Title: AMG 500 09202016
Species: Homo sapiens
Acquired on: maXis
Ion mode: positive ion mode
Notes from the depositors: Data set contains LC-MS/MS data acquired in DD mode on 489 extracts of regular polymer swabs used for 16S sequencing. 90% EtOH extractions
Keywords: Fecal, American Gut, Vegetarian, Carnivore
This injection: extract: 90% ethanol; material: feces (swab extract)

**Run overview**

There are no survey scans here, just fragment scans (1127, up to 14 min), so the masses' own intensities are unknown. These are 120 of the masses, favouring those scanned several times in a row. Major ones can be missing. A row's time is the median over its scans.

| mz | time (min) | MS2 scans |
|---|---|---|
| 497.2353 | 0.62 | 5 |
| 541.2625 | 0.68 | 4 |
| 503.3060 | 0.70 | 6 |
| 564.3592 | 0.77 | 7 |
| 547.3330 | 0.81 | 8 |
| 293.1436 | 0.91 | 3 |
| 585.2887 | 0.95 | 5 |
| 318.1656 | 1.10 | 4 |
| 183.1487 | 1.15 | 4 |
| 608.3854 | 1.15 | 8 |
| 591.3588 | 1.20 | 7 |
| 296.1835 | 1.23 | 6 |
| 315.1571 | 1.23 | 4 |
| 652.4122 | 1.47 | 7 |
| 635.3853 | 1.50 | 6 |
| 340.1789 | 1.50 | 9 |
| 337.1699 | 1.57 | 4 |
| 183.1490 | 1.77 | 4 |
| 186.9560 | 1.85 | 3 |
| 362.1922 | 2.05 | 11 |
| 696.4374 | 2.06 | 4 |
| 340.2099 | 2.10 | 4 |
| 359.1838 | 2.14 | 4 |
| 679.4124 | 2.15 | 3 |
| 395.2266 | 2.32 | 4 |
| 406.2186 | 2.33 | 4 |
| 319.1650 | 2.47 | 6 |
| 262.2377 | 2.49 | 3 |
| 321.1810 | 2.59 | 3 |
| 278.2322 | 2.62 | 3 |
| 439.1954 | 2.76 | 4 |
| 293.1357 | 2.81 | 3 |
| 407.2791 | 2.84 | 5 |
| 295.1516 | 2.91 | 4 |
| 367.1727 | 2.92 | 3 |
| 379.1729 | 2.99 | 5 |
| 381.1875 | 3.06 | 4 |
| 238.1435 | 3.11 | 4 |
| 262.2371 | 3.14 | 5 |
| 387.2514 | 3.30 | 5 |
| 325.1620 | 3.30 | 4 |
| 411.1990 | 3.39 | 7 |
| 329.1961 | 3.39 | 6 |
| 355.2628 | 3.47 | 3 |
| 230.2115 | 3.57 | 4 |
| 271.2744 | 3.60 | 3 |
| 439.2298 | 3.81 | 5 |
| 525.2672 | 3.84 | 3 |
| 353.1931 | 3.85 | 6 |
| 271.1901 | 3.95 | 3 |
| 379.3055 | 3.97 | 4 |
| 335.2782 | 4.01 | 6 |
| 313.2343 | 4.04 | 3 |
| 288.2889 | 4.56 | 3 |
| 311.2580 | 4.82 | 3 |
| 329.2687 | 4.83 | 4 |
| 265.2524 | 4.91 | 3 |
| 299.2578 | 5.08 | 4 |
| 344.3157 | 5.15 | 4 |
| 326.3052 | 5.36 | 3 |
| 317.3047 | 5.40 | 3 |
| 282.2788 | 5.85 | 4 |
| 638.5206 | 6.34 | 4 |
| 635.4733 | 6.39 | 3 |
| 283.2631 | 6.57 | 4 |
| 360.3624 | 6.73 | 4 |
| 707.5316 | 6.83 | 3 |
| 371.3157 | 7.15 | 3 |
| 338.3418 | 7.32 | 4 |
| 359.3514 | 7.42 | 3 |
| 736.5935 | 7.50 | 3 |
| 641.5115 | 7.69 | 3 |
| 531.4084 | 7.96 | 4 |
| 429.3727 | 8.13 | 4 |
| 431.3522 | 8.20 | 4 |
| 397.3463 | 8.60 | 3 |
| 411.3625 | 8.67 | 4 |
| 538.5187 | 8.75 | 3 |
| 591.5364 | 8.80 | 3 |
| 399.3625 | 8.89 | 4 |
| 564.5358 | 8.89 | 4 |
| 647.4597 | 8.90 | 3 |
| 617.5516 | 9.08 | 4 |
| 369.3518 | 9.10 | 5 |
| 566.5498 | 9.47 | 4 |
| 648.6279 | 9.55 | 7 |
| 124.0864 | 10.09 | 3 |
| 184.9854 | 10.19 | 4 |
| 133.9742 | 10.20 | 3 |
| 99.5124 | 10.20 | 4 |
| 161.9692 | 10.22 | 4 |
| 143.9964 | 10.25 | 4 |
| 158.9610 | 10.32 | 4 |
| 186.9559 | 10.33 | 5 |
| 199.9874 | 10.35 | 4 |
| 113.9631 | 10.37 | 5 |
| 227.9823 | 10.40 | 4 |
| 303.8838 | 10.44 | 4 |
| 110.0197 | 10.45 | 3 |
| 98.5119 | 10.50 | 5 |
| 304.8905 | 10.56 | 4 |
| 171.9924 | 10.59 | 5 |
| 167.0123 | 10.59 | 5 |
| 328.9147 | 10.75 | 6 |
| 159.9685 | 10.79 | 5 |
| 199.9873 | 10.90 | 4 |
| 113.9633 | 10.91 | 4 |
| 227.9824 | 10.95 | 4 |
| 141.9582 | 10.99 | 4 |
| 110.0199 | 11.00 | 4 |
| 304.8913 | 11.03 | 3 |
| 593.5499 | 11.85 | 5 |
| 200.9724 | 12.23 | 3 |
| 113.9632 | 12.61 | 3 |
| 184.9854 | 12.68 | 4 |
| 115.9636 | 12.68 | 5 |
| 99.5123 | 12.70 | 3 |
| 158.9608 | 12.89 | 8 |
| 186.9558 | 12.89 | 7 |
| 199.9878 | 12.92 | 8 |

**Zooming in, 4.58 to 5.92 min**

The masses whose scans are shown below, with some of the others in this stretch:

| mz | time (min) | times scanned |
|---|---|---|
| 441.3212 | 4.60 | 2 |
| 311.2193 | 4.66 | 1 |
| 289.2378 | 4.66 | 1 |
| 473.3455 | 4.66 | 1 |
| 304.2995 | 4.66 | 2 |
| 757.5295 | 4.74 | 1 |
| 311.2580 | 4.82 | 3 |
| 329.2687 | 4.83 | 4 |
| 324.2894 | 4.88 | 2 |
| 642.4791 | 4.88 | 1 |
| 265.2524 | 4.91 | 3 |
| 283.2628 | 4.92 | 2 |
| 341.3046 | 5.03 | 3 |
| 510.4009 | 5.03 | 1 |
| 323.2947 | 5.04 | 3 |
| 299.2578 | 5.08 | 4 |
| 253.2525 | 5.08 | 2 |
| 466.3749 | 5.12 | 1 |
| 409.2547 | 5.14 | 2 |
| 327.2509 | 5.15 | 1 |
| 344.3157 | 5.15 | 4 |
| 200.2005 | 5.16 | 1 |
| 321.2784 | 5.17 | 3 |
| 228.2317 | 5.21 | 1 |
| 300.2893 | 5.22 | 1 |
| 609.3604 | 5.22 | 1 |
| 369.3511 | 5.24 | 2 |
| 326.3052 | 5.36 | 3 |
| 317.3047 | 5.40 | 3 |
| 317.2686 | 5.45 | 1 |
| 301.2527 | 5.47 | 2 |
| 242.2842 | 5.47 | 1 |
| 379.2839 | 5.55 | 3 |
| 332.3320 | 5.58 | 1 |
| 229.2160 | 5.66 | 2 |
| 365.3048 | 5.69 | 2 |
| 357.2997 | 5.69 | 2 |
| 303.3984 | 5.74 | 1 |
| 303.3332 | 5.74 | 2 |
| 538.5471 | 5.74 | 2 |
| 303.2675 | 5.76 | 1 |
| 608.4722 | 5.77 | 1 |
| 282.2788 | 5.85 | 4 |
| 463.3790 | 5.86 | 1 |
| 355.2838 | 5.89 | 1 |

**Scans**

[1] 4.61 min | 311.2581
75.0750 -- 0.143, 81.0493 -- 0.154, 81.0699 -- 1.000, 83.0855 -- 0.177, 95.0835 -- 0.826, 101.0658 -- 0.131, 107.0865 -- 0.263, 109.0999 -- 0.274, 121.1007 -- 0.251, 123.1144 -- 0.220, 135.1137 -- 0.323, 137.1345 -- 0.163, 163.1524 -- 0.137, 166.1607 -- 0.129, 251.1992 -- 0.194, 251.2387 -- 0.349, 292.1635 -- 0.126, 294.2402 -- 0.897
Composition C19H35O3+; not identified further.

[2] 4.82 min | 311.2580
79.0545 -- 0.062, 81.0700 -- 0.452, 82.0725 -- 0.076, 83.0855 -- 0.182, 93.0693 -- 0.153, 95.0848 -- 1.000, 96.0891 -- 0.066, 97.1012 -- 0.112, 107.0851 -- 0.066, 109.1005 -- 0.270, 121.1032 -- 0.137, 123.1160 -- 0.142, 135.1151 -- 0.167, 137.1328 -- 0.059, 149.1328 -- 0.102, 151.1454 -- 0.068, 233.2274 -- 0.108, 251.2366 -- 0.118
Composition C19H35O3+; not identified further. Estimated probability 1.00. Likely class: Fatty Acyls.
Peak assignments: 79.0545 C6H7+; 81.0700 C6H9+; 83.0855 C6H11+; 93.0693 C7H9+; 95.0848 C7H11+; 97.1012 C7H13+; 107.0851 C8H11+; 109.1005 C8H13+; 123.1160 C9H15+; 137.1328 C10H17+; 149.1328 C11H17+; 251.2366 C17H31O+ (loss of C2H4O2)

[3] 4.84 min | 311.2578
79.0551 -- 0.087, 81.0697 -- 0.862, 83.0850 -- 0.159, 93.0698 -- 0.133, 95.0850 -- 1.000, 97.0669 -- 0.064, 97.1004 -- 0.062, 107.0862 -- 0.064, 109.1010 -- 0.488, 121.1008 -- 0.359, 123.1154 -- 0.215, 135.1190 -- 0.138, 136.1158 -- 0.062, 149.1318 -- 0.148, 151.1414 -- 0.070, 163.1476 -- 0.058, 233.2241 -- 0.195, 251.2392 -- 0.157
Composition C19H35O3+; not identified further. Estimated probability 1.00.
Peak assignments: 81.0697 C6H9+; 83.0850 C6H11+; 93.0698 C7H9+; 95.0850 C7H11+; 97.1004 C7H13+; 109.1010 C8H13+; 121.1008 C9H13+; 149.1318 C11H17+; 163.1476 C12H19+

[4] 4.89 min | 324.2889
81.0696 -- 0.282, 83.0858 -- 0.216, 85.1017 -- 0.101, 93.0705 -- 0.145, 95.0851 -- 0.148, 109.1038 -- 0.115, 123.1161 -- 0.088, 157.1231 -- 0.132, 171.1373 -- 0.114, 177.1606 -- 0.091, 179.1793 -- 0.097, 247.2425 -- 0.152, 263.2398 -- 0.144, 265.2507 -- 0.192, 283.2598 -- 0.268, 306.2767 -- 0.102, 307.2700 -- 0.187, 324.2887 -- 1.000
Composition C20H38NO2+; not identified further. Estimated probability 0.99.
Peak assignments: 81.0696 C6H9+; 83.0858 C6H11+; 85.1017 C6H13+; 93.0705 C7H9+; 95.0851 C7H11+; 123.1161 C9H15+; 171.1373 C10H19O2+; 179.1793 C13H23+; 247.2425 C18H31+ (loss of C2H7NO2); 265.2507 C18H33O+ (loss of C2H5NO); 306.2767 C20H36NO+ (loss of H2O); 324.2887 C20H38NO2+ precursor

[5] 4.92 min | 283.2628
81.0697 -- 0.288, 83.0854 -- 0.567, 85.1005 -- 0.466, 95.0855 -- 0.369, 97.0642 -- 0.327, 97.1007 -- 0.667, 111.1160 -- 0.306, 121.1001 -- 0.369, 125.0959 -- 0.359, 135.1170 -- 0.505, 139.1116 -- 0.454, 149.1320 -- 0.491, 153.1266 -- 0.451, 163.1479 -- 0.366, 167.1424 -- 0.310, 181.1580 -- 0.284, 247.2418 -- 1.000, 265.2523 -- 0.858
Composition C18H35O2+; not identified further. May be an in-source fragment. Estimated probability 1.00.
Peak assignments: 81.0697 C6H9+; 83.0854 C6H11+; 85.1005 C6H13+; 95.0855 C7H11+; 97.0642 C6H9O+; 97.1007 C7H13+; 111.1160 C8H15+; 121.1001 C9H13+; 125.0959 C8H13O+; 135.1170 C10H15+; 139.1116 C9H15O+; 149.1320 C11H17+; 153.1266 C10H17O+; 167.1424 C11H19O+; 181.1580 C12H21O+; 247.2418 C18H31+ (loss of 2 H2O); 265.2523 C18H33O+ (loss of H2O)

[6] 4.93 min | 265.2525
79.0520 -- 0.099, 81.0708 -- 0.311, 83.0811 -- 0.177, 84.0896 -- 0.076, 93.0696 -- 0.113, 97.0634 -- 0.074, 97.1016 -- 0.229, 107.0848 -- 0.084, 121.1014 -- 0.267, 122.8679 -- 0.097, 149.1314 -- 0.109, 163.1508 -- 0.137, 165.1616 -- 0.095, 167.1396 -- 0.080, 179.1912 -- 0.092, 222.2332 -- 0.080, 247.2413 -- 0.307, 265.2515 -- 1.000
Composition C18H33O+; not identified further. May be an in-source fragment.

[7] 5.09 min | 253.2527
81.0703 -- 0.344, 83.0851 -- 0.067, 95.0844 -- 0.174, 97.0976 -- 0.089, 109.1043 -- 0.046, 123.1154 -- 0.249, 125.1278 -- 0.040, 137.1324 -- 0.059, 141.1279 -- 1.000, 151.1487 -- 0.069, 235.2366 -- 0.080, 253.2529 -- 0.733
C17H33O+; most likely C17H32O as [M+H]+. No structure assigned. This scan alone may not settle the call. Estimated probability 0.71.
Peak assignments: 81.0703 C6H9+; 83.0851 C6H11+; 95.0844 C7H11+; 123.1154 C9H15+; 137.1324 C10H17+; 141.1279 C9H17O+; 253.2529 C17H33O+ precursor

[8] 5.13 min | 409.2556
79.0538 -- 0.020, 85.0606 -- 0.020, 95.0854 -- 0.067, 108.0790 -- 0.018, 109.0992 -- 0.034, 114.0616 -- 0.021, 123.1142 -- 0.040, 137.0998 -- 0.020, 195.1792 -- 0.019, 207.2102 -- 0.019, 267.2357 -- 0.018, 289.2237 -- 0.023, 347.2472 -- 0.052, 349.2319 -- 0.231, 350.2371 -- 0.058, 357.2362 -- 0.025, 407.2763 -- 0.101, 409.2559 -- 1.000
C21H38NaO6+; most likely C21H38O6 as [M+Na]+. No structure assigned. Estimated probability 0.77.
Peak assignments: 79.0538 C6H7+; 95.0854 C7H11+; 207.2102 C15H27+; 349.2319 C19H34NaO4+ (loss of C2H4O2); 409.2559 C21H38NaO6+ precursor

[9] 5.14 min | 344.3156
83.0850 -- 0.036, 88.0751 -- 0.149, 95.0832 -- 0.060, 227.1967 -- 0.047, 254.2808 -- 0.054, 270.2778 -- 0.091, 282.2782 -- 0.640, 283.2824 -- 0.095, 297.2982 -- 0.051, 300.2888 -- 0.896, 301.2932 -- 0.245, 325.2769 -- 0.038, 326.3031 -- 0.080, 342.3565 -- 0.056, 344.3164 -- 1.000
C20H42NO3+; most likely C20H41NO3 as [M+H]+. No structure assigned. Estimated probability 0.71.
Structure candidates for C20H41NO3 [M+H]+, most likely first: 4-(hydroxymethyl)-2-methyl-6-tetradecyl-1,3-oxazinan-5-ol, CCCCCCCCCCCCCCC1OC(C)NC(CO)C1O: 10%; none of these: 90%
Peak assignments: 83.0850 C6H11+; 88.0751 C4H10NO+; 270.2778 C17H36NO+ (loss of C3H6O2); 282.2782 C18H36NO+ (loss of C2H6O2); 300.2888 C18H38NO2+ (loss of C2H4O); 326.3031 C20H40NO2+ (loss of H2O); 344.3164 C20H42NO3+ precursor

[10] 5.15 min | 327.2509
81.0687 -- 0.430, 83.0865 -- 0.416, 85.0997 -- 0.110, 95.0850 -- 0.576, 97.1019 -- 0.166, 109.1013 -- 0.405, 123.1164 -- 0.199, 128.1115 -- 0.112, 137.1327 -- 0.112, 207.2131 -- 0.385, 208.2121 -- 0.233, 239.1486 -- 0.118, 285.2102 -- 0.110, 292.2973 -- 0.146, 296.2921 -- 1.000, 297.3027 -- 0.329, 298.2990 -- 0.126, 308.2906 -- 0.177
Ion formula probably C19H35O4+. This scan alone may not settle the call.

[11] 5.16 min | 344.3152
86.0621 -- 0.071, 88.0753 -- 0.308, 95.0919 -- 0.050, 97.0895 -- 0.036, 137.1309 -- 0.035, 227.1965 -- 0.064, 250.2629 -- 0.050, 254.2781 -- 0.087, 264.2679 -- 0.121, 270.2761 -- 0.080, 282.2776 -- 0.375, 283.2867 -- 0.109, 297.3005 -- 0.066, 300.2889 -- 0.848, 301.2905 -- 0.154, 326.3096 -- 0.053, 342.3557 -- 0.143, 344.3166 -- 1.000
Composition C20H42NO3+; not identified further. This scan alone may not settle the call. Estimated probability 0.96.
Peak assignments: 88.0753 C4H10NO+; 264.2679 C18H34N+; 282.2776 C18H36NO+ (loss of C2H6O2); 300.2889 C18H38NO2+ (loss of C2H4O); 344.3166 C20H42NO3+ precursor

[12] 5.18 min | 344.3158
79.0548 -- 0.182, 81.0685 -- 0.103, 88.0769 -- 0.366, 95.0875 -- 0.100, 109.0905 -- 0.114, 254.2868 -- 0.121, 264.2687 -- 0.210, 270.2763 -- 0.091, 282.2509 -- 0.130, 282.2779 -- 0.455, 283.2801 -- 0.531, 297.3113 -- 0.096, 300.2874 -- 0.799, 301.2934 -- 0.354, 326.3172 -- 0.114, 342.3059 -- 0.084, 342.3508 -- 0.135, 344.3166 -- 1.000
Composition C20H42NO3+; not identified further.

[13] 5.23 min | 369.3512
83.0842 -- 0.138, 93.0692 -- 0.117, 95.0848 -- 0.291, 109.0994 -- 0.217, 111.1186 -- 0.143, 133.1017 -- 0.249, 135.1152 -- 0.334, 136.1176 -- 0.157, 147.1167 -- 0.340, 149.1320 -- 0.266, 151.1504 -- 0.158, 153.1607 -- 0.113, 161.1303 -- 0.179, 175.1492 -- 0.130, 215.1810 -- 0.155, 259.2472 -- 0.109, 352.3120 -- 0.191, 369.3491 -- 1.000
Tentatively Cholesterol, CC(C)CCCC(C)C1CCC2C3CC=C4CC(O)CCC4(C)C3CCC12C or a related isomer (C27H46O, [M+H-H2O]+).

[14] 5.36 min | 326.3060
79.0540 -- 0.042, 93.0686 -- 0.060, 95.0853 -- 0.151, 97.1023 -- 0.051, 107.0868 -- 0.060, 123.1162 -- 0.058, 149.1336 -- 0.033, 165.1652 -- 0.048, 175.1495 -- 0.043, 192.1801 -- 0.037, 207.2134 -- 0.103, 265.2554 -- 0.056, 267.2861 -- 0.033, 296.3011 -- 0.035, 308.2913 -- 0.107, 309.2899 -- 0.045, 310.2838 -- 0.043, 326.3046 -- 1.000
Composition C20H40NO2+; not identified further.

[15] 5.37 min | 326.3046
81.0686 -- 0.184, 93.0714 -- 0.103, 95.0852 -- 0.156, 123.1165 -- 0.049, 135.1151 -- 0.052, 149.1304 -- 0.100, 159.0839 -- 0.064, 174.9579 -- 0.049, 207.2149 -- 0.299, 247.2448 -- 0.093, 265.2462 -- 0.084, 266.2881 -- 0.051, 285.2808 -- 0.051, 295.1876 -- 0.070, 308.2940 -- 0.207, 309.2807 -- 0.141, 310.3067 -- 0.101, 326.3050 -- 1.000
C20H40NO2+; most likely C20H39NO2 as [M+H]+. No structure assigned.

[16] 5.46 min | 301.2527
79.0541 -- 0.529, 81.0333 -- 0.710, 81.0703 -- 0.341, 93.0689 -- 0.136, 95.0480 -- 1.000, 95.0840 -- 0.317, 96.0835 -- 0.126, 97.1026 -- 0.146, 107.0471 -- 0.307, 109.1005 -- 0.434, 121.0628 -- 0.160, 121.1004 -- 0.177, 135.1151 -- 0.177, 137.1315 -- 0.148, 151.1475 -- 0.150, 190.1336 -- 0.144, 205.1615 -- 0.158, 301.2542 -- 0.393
Composition C21H33O+; not identified further. Estimated probability 0.98.
Peak assignments: 79.0541 C6H7+; 81.0333 C5H5O+; 81.0703 C6H9+; 93.0689 C7H9+; 95.0480 C6H7O+; 109.1005 C8H13+; 121.1004 C9H13+; 137.1315 C10H17+; 151.1475 C11H19+; 190.1336 C13H18O+•; 301.2542 C21H33O+ precursor

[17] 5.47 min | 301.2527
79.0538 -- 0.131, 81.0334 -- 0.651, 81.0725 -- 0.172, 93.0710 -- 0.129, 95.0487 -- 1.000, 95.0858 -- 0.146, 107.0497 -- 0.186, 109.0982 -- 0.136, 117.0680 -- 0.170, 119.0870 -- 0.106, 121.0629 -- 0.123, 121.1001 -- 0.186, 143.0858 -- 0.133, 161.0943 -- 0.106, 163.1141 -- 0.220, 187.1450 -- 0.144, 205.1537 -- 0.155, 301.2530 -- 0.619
Ion formula probably C21H33O+. This scan alone may not settle the call. Estimated probability 0.82.
Peak assignments: 79.0538 C6H7+; 81.0334 C5H5O+; 95.0487 C6H7O+; 95.0858 C7H11+; 107.0497 C7H7O+; 121.1001 C9H13+; 143.0858 C11H11+; 301.2530 C21H33O+ precursor

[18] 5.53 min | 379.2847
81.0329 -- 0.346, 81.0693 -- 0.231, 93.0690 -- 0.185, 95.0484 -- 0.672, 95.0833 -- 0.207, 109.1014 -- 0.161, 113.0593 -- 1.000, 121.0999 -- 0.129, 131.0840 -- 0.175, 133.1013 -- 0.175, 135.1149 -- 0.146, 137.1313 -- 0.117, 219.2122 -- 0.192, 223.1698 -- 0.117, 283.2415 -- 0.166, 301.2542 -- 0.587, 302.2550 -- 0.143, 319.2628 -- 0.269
Tentatively Persenone A, CCCCCC=CCC=CCCCCCC=CC(=O)CC(O)COC(C)=O or a related isomer (C23H38O4, [M+H]+). Estimated probability 0.50.
Peak assignments: 81.0329 C5H5O+; 81.0693 C6H9+; 93.0690 C7H9+; 95.0484 C6H7O+; 109.1014 C8H13+; 113.0593 C6H9O2+; 121.0999 C9H13+; 133.1013 C10H13+; 137.1313 C10H17+; 223.1698 C14H23O2+; 283.2415 C21H31+; 319.2628 C21H35O2+ (loss of C2H4O2)

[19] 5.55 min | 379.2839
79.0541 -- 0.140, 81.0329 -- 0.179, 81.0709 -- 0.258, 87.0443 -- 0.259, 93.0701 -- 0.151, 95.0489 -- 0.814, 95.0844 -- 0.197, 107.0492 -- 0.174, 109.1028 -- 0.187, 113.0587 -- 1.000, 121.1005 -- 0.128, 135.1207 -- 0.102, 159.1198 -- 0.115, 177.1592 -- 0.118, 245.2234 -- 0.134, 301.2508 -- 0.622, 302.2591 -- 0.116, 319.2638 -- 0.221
C23H39O4+; most likely C23H38O4 as [M+H]+. No structure assigned. Estimated probability 0.83.
Structure candidates for C23H38O4 [M+H]+, most likely first: Persenone A, CCCCCC=CCC=CCCCCCC=CC(=O)CC(O)COC(C)=O: 51%; none of these: 49%
Peak assignments: 79.0541 C6H7+; 81.0329 C5H5O+; 87.0443 C4H7O2+; 93.0701 C7H9+; 95.0489 C6H7O+; 95.0844 C7H11+; 107.0492 C7H7O+; 113.0587 C6H9O2+; 121.1005 C9H13+; 301.2508 C21H33O+ (loss of C2H6O3); 302.2591 C21H34O+•; 319.2638 C21H35O2+ (loss of C2H4O2)

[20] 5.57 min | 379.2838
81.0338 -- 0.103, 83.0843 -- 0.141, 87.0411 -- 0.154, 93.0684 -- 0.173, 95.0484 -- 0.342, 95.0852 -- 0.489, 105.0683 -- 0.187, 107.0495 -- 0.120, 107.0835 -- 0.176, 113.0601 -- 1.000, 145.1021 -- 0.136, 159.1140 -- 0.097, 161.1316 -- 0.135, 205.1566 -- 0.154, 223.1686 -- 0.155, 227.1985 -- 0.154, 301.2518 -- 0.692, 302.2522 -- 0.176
Composition C23H39O4+; not identified further. Estimated probability 0.96.
Peak assignments: 81.0338 C5H5O+; 83.0843 C6H11+; 95.0484 C6H7O+; 95.0852 C7H11+; 107.0495 C7H7O+; 113.0601 C6H9O2+; 161.1316 C12H17+; 223.1686 C14H23O2+; 227.1985 C14H27O2+; 301.2518 C21H33O+ (loss of C2H6O3)

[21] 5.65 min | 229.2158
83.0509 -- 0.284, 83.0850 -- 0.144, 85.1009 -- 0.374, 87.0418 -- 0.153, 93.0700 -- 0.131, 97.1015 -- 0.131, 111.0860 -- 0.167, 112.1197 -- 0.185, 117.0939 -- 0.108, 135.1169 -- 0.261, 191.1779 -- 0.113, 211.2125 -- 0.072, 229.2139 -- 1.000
Composition C14H29O2+; not identified further.

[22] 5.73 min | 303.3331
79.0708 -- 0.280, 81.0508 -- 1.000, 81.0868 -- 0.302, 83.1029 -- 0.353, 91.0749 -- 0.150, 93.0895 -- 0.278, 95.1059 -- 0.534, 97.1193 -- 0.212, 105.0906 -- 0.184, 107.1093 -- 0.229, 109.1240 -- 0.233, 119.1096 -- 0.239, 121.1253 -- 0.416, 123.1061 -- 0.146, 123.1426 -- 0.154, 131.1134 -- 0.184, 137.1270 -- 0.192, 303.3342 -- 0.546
Small ions: 91.0749 C4H11O2+.

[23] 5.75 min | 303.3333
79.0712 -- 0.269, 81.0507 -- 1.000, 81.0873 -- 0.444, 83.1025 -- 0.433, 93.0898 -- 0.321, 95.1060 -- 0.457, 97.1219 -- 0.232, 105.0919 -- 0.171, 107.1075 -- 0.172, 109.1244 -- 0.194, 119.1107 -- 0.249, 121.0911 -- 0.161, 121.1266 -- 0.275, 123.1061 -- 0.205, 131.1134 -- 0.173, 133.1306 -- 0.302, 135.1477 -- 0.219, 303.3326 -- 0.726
Unknown.

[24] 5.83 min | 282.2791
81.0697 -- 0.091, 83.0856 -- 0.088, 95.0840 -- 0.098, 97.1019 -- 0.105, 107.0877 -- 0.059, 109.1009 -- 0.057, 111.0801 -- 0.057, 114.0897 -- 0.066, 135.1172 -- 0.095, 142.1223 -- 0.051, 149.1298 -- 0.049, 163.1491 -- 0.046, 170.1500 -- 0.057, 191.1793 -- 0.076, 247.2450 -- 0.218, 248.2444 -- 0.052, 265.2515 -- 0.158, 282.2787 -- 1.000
Composition C18H36NO+; not identified further.

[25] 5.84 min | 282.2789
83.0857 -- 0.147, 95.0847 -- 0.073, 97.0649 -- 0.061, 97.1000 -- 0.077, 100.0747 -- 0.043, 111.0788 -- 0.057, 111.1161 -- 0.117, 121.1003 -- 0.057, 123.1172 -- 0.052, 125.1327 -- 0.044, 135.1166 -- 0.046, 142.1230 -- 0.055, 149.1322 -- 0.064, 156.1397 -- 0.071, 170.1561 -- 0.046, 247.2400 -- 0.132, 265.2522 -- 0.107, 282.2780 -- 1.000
A weak lead: FA 18:1 amide, C18H35NO, [M+H]+. Estimated probability 0.51.
Peak assignments: 83.0857 C6H11+; 95.0847 C7H11+; 97.0649 C6H9O+; 97.1000 C7H13+; 100.0747 C5H10NO+; 111.1161 C8H15+; 121.1003 C9H13+; 123.1172 C9H15+; 125.1327 C9H17+; 135.1166 C10H15+; 142.1230 C8H16NO+; 149.1322 C11H17+; 247.2400 C18H31+ (loss of H2O + NH3); 265.2522 C18H33O+ (loss of NH3); 282.2780 C18H36NO+ precursor

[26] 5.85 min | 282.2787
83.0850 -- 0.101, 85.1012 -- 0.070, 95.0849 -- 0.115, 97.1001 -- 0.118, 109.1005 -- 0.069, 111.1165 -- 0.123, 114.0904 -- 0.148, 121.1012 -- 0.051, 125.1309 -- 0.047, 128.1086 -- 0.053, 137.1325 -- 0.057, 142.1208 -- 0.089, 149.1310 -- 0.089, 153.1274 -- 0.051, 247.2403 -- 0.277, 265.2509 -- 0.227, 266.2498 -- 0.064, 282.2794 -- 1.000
A weak lead: FA 18:1 amide, C18H35NO, [M+H]+. Estimated probability 0.51.
Peak assignments: 83.0850 C6H11+; 85.1012 C6H13+; 95.0849 C7H11+; 97.1001 C7H13+; 109.1005 C8H13+; 111.1165 C8H15+; 114.0904 C6H12NO+; 121.1012 C9H13+; 137.1325 C10H17+; 153.1274 C10H17O+; 247.2403 C18H31+ (loss of H2O + NH3); 265.2509 C18H33O+ (loss of NH3); 282.2794 C18H36NO+ precursor

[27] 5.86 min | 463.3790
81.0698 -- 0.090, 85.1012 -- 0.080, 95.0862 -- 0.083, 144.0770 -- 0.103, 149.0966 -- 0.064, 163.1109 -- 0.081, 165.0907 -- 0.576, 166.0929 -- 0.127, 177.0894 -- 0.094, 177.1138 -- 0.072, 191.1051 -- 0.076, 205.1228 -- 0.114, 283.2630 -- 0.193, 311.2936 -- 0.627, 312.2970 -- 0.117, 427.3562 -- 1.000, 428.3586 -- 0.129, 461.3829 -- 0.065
C29H51O4+; most likely C29H50O4 as [M+H]+. No structure assigned. Estimated probability 0.95. Likely class: Prenol lipids.
Structure candidates for C29H50O4 [M+H]+, most likely first: Cc1c(C)c2c(c(C)c1O)CCC(C)(CCCC(C)CCCC(C)(O)CCCC(C)(C)O)O2: 11%; Cc1c(C)c2c(c(C)c1O)CC(OO)C(C)(CCCC(C)CCCC(C)CCCC(C)C)O2: 3%; none of these: 86%
Peak assignments: 81.0698 C6H9+; 85.1012 C6H13+; 163.1109 C11H15O+; 165.0907 C10H13O2+; 177.0894 C11H13O2+; 191.1051 C12H15O2+; 205.1228 C13H17O2+; 283.2630 C18H35O2+; 311.2936 C20H39O2+; 427.3562 C29H47O2+ (loss of 2 H2O)

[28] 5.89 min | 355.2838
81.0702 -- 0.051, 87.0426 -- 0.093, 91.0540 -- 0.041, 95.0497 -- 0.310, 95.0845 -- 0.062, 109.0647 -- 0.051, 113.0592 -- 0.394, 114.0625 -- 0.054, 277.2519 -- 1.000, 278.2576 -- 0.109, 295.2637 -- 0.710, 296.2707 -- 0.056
C21H39O4+; most likely C21H38O4 as [M+H]+. No structure assigned. Estimated probability 0.96.
Structure candidates for C21H38O4 [M+H]+, most likely first: Persenone B, CCCCCCCCCCCCCC=CC(=O)CC(O)COC(C)=O: 37%; C=CCCCCCCCC(O)C1CC(OC(C)=O)C(CCCCC)O1: 3%; none of these: 60%
Peak assignments: 81.0702 C6H9+; 91.0540 C7H7+; 95.0497 C6H7O+; 95.0845 C7H11+; 109.0647 C7H9O+; 113.0592 C6H9O2+; 277.2519 C19H33O+ (loss of C2H6O3); 295.2637 C19H35O2+ (loss of C2H4O2)

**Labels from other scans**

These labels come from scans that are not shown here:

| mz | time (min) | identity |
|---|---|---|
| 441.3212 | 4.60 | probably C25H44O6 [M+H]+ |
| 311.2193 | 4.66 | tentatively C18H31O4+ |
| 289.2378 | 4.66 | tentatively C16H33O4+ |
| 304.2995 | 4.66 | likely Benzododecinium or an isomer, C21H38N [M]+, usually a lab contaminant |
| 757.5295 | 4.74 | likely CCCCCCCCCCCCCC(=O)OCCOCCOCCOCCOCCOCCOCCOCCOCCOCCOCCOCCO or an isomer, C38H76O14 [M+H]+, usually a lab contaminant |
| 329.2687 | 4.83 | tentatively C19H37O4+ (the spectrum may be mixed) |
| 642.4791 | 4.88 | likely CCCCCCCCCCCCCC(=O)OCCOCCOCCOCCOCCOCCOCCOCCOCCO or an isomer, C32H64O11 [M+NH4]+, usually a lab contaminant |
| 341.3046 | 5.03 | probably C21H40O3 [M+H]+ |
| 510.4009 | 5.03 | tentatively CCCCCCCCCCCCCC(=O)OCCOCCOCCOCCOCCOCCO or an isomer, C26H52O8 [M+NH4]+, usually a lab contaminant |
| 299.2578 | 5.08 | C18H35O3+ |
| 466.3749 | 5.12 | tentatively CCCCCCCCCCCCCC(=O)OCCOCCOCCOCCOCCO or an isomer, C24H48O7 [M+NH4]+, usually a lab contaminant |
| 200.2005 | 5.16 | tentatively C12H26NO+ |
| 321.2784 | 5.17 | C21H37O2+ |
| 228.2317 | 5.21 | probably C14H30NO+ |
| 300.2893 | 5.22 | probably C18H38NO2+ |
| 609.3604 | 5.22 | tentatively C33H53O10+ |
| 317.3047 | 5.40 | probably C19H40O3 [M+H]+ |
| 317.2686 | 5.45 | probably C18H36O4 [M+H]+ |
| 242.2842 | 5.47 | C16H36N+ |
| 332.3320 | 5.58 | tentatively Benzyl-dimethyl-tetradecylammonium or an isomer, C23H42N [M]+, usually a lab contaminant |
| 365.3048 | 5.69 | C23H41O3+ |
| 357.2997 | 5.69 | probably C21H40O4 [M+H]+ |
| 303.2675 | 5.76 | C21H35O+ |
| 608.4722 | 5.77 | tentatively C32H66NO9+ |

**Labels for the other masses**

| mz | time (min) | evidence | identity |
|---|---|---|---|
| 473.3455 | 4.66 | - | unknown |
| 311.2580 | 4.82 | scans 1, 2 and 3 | probably C19H35O3+ |
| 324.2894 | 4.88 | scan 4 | C20H38NO2+ |
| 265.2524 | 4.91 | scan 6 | probably C18H33O+ |
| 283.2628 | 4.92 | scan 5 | C18H35O2+ |
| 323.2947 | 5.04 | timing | probably [M+H-H2O]+ of the molecule that gives 341.3046 (C21H40O3) |
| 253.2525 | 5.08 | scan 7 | probably C17H32O [M+H]+ |
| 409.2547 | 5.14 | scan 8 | probably C21H38O6 [M+Na]+ |
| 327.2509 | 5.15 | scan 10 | tentatively C19H35O4+ |
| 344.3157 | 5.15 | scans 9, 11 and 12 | probably C20H41NO3 [M+H]+ |
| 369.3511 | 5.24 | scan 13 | tentatively Cholesterol or an isomer, C27H46O [M+H-H2O]+ |
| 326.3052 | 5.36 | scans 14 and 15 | probably C20H39NO2 [M+H]+ |
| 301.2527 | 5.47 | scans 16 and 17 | C21H33O+ |
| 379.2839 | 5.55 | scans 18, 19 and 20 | tentatively Persenone A or an isomer, C23H38O4 [M+H]+ |
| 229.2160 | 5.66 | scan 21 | probably C14H29O2+ |
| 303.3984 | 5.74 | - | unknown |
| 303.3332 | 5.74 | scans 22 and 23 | unknown |
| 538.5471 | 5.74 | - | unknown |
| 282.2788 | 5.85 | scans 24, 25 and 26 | tentatively FA 18:1 amide, C18H35NO [M+H]+, usually a lab contaminant |
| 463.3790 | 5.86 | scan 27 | probably C29H50O4 [M+H]+ |
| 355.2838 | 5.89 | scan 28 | probably C21H38O4 [M+H]+ |

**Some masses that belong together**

- At 5.03 min, 2 masses probably come from one molecule, C21H40O3: 341.3046 [M+H]+ and 323.2947 [M+H-H2O]+.